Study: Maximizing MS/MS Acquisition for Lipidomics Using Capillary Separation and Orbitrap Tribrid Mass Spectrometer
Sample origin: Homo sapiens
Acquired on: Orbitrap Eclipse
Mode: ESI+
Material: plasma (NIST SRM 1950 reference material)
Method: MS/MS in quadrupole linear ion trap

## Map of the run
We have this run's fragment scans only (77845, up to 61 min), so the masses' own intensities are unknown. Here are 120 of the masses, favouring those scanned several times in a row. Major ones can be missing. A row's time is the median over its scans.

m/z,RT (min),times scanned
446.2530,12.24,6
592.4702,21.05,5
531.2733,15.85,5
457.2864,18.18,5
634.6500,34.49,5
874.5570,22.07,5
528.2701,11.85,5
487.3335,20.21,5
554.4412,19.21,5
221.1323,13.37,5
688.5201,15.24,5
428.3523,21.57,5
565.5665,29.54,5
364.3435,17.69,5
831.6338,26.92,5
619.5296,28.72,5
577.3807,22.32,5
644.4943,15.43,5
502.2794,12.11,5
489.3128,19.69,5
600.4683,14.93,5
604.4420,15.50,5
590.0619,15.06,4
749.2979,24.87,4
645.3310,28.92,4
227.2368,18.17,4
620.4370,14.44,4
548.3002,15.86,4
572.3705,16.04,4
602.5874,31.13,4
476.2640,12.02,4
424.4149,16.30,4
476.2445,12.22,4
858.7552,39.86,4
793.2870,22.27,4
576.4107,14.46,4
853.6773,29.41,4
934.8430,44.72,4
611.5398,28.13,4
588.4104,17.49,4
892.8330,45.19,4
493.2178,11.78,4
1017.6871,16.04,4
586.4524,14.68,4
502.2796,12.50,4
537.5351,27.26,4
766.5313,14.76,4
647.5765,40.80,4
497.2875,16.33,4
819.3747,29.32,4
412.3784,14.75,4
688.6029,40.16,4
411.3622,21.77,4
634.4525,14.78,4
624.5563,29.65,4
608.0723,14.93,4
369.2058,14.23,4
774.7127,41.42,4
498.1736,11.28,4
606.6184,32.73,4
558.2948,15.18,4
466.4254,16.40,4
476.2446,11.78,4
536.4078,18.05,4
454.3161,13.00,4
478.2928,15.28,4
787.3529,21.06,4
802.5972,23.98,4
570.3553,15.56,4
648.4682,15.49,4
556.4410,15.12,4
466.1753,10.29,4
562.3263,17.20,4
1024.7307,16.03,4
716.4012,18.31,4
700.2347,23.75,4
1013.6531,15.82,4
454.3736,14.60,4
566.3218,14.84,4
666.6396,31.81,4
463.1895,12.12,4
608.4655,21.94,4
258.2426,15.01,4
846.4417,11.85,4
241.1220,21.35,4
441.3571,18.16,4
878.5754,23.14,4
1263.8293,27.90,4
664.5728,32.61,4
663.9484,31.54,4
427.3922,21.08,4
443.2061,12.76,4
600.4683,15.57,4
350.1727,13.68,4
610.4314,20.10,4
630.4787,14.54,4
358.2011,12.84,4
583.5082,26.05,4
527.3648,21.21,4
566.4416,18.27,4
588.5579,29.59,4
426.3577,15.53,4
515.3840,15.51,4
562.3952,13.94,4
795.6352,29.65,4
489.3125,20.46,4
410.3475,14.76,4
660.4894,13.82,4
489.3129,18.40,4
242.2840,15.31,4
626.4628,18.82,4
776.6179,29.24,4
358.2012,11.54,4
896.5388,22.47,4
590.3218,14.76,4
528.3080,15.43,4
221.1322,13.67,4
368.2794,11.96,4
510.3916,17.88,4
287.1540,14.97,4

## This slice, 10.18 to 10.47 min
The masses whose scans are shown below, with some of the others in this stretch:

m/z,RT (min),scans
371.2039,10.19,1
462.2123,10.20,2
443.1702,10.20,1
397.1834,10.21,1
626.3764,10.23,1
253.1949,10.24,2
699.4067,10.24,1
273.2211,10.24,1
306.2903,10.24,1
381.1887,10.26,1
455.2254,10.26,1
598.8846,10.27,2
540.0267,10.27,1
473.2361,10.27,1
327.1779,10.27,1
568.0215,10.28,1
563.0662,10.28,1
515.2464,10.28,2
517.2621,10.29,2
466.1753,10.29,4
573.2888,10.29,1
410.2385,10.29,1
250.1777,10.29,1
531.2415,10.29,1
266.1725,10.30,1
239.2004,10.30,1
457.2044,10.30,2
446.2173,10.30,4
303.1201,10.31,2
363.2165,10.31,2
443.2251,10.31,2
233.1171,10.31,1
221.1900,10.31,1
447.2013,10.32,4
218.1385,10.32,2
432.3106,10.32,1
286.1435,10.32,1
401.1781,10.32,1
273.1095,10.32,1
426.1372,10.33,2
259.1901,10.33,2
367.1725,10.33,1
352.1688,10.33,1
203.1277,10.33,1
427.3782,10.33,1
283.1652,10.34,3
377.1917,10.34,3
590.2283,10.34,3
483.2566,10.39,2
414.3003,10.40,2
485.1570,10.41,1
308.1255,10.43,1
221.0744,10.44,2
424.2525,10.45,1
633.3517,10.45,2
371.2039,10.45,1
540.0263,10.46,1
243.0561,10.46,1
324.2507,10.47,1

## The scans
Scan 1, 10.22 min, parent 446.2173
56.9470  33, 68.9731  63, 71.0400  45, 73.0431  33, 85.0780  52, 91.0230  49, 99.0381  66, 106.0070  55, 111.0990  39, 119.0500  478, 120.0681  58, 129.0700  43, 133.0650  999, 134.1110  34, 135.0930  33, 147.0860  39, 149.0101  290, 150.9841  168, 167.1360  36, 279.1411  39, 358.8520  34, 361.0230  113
Tentative composition C24H32NO7+. Estimated probability 0.54.
Fragment ions: m/z 129.0700 C10H9+; m/z 133.0650 C9H9O+

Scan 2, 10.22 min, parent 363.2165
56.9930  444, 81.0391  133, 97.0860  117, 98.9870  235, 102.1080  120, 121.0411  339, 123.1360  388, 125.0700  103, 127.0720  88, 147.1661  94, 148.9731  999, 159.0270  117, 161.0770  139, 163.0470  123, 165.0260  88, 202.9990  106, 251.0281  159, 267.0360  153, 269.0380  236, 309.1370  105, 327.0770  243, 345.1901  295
Ion formula C21H31O5+; adduct and structure open. A better scan would help confirm this.

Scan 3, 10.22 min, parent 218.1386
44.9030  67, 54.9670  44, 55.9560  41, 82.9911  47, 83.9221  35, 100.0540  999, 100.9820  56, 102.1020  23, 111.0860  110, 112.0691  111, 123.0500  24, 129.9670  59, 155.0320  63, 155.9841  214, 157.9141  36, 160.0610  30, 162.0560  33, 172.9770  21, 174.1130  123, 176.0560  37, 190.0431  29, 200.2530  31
Tentative composition C10H20NO4+. Some main peaks are unassigned, so the spectrum may be mixed.

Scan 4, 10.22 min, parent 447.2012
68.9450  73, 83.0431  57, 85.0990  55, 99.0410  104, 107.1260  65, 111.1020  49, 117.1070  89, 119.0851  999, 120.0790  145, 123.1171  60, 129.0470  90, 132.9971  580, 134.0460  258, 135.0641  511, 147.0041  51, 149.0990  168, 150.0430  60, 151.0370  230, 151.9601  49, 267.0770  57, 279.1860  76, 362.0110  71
No confident formula. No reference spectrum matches.

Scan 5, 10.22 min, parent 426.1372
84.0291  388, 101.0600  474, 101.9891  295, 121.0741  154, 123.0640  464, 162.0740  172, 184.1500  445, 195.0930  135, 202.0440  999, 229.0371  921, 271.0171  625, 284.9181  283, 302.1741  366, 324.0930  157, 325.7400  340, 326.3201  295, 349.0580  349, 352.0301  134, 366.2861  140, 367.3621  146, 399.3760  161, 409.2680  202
No confident formula. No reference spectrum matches.

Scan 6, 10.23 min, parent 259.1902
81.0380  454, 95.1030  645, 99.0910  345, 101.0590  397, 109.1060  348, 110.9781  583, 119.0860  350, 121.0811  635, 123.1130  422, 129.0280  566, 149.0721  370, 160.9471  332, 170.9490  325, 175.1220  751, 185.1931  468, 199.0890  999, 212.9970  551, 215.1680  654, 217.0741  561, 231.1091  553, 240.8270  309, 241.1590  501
Tentative composition C14H27O4+. Some main peaks are unassigned, so the spectrum may be mixed.

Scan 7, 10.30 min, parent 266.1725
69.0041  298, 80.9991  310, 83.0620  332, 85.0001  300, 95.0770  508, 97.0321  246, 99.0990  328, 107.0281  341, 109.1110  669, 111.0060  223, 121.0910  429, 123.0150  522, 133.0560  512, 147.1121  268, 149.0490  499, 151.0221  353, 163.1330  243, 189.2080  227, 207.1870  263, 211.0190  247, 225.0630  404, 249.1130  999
No confident formula. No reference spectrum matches.

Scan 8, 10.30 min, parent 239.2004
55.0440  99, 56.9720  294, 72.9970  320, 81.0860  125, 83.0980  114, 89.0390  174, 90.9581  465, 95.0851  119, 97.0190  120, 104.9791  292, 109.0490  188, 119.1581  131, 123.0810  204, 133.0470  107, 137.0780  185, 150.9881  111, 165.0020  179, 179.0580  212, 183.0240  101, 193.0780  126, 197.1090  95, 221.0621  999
Tentative composition C15H27O2+. Some main peaks are unassigned, so the spectrum may be mixed.

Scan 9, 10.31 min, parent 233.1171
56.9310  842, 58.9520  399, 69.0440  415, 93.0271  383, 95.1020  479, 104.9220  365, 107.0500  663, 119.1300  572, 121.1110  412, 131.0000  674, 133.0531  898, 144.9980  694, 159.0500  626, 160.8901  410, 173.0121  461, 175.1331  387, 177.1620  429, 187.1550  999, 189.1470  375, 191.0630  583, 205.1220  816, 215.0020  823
Losses from the precursor: CO to 205.1220. No confident formula. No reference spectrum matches.

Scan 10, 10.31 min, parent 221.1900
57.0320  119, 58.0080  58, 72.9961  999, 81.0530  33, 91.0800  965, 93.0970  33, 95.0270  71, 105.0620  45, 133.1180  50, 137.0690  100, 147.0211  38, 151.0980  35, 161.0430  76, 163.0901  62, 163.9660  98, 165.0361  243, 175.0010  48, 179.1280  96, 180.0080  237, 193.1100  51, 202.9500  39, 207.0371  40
Tentative composition C15H25O+. Another ion of the same compound would help confirm this. Some main peaks are unassigned, so the spectrum may be mixed.

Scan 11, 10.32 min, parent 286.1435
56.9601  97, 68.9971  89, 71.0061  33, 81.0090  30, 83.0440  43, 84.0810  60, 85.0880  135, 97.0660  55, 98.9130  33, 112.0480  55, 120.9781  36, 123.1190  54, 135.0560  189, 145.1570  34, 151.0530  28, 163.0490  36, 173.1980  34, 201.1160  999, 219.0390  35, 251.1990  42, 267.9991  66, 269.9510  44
Tentative composition C17H20NO3+.

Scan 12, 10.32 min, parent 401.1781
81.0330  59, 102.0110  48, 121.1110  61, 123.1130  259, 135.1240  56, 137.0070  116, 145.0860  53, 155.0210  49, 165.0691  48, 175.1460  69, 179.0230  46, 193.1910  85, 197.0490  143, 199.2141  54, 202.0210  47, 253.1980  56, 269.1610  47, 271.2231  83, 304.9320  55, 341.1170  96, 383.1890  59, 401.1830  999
No confident formula. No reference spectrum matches.

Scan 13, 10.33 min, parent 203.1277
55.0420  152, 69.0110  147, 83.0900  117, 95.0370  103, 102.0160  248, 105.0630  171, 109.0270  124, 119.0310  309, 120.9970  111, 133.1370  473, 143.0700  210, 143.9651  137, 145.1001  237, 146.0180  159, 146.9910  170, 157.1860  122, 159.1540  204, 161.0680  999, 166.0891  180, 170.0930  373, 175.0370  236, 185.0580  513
Tentative composition C10H19O4+.

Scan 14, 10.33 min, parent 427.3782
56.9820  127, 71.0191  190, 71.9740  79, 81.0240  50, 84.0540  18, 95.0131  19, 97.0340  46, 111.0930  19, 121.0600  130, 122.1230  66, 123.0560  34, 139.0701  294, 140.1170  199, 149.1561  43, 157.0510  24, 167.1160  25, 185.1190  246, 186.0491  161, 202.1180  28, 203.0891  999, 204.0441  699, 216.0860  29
Ion formula C26H51O4+; adduct and structure open. A better scan would help confirm this. Some main peaks are unassigned, so the spectrum may be mixed.

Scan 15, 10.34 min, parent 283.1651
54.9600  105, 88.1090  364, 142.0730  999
Tentative composition C14H23N2O4+. A better scan would help confirm this. Estimated probability 0.73.
Candidates for C7H11NO2 [2M+H]+, with the chance of each: 1-morpholin-4-ylprop-2-en-1-one, C=CC(=O)N1CCOCC1 0.24; not listed 0.76

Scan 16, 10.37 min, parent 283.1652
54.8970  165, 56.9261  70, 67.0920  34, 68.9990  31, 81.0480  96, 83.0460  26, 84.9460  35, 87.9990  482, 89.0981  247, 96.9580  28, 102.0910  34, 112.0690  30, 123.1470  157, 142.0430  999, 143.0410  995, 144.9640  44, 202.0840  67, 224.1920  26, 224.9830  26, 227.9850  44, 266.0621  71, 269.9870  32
Tentative composition C14H23N2O4+. A better scan would help confirm this. Some main peaks are unassigned, so the spectrum may be mixed.

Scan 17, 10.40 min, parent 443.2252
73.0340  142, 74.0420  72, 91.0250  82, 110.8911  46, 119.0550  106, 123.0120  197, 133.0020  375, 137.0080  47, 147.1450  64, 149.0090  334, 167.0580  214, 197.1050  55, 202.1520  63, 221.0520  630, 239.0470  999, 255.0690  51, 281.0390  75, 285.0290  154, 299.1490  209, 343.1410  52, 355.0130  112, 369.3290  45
Reads as siloxane background ion. A better scan would help confirm this. Estimated probability 0.93.

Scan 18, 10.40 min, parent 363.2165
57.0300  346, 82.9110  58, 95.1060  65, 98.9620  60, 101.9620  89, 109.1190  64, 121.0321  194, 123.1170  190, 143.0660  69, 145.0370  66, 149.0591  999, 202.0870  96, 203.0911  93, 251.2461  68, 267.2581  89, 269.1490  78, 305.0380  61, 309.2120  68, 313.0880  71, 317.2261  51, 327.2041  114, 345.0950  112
Ion formula C21H31O5+; adduct and structure open. Estimated probability 0.93.
Fragment ions: m/z 123.1170 C9H15+; m/z 149.0591 C9H9O2+; m/z 203.0911 C9H15O5+

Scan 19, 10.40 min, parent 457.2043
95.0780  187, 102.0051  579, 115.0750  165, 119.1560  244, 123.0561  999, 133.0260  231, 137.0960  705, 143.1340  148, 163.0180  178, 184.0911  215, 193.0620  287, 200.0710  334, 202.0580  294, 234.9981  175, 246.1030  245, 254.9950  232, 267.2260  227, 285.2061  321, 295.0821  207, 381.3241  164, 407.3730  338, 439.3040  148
No confident formula. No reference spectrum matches.

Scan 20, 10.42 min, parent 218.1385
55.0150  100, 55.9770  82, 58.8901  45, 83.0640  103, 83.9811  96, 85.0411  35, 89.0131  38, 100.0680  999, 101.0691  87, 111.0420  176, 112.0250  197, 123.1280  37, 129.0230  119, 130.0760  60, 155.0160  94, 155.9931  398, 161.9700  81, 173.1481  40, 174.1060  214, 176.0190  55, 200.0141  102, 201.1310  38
Tentative composition C10H20NO4+. Some main peaks are unassigned, so the spectrum may be mixed.

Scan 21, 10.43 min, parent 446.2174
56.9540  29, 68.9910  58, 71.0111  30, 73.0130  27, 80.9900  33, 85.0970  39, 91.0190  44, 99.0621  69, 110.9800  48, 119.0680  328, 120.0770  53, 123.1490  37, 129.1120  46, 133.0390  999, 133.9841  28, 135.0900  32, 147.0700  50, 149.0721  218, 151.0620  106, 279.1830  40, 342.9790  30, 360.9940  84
Tentative composition C24H32NO7+. A better scan would help confirm this. Some main peaks are unassigned, so the spectrum may be mixed.

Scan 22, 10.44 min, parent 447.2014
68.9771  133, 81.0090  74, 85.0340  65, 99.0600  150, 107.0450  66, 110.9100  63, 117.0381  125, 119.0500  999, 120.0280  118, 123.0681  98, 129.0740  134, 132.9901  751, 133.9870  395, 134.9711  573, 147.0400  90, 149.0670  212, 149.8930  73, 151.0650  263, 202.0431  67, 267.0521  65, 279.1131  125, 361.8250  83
Tentative composition C24H31O8+. A better scan would help confirm this. Some main peaks are unassigned, so the spectrum may be mixed.

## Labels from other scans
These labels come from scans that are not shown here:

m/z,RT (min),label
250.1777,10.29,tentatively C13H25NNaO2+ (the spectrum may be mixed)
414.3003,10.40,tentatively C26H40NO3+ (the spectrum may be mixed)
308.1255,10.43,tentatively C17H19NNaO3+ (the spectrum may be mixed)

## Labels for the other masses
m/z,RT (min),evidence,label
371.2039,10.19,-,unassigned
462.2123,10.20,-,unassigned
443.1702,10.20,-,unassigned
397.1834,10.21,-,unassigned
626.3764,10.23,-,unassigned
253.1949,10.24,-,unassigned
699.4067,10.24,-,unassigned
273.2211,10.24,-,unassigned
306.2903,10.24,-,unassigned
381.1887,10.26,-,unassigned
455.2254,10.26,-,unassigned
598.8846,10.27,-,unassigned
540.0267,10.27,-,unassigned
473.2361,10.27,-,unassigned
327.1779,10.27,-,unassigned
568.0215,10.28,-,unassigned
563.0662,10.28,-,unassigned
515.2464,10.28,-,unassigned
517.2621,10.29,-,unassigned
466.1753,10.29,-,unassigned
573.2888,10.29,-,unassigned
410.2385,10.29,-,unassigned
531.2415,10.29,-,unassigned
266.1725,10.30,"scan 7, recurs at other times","unassigned (perhaps background, or a peak's tail)"
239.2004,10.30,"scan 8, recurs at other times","tentatively C15H27O2+ (the spectrum may be mixed) (perhaps background, or a peak's tail)"
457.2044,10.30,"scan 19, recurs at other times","unassigned (perhaps background, or a peak's tail)"
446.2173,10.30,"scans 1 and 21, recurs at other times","tentatively C24H32NO7+ (perhaps background, or a peak's tail)"
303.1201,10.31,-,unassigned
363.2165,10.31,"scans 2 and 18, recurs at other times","probably C21H31O5+ (perhaps background, or a peak's tail)"
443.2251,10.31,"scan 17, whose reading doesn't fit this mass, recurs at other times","unassigned (perhaps background, or a peak's tail)"
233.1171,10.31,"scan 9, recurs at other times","unassigned (perhaps background, or a peak's tail)"
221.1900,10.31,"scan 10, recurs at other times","tentatively C15H25O+ (the spectrum may be mixed) (perhaps background, or a peak's tail)"
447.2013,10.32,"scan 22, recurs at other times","tentatively C24H31O8+ (the spectrum may be mixed) (perhaps background, or a peak's tail)"
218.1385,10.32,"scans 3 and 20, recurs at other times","tentatively C10H20NO4+ (the spectrum may be mixed) (perhaps background, or a peak's tail)"
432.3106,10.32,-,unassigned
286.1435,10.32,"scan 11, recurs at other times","tentatively C17H20NO3+ (perhaps background, or a peak's tail)"
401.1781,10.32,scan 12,unassigned
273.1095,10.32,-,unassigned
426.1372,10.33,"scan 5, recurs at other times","unassigned (perhaps background, or a peak's tail)"
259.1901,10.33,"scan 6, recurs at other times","tentatively C14H27O4+ (the spectrum may be mixed) (perhaps background, or a peak's tail)"
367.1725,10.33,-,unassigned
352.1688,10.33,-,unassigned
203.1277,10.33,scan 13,tentatively C10H19O4+
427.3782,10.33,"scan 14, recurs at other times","probably C26H51O4+ (the spectrum may be mixed) (perhaps background, or a peak's tail)"
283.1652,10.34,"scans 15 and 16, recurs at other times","tentatively C14H23N2O4+ (perhaps background, or a peak's tail)"
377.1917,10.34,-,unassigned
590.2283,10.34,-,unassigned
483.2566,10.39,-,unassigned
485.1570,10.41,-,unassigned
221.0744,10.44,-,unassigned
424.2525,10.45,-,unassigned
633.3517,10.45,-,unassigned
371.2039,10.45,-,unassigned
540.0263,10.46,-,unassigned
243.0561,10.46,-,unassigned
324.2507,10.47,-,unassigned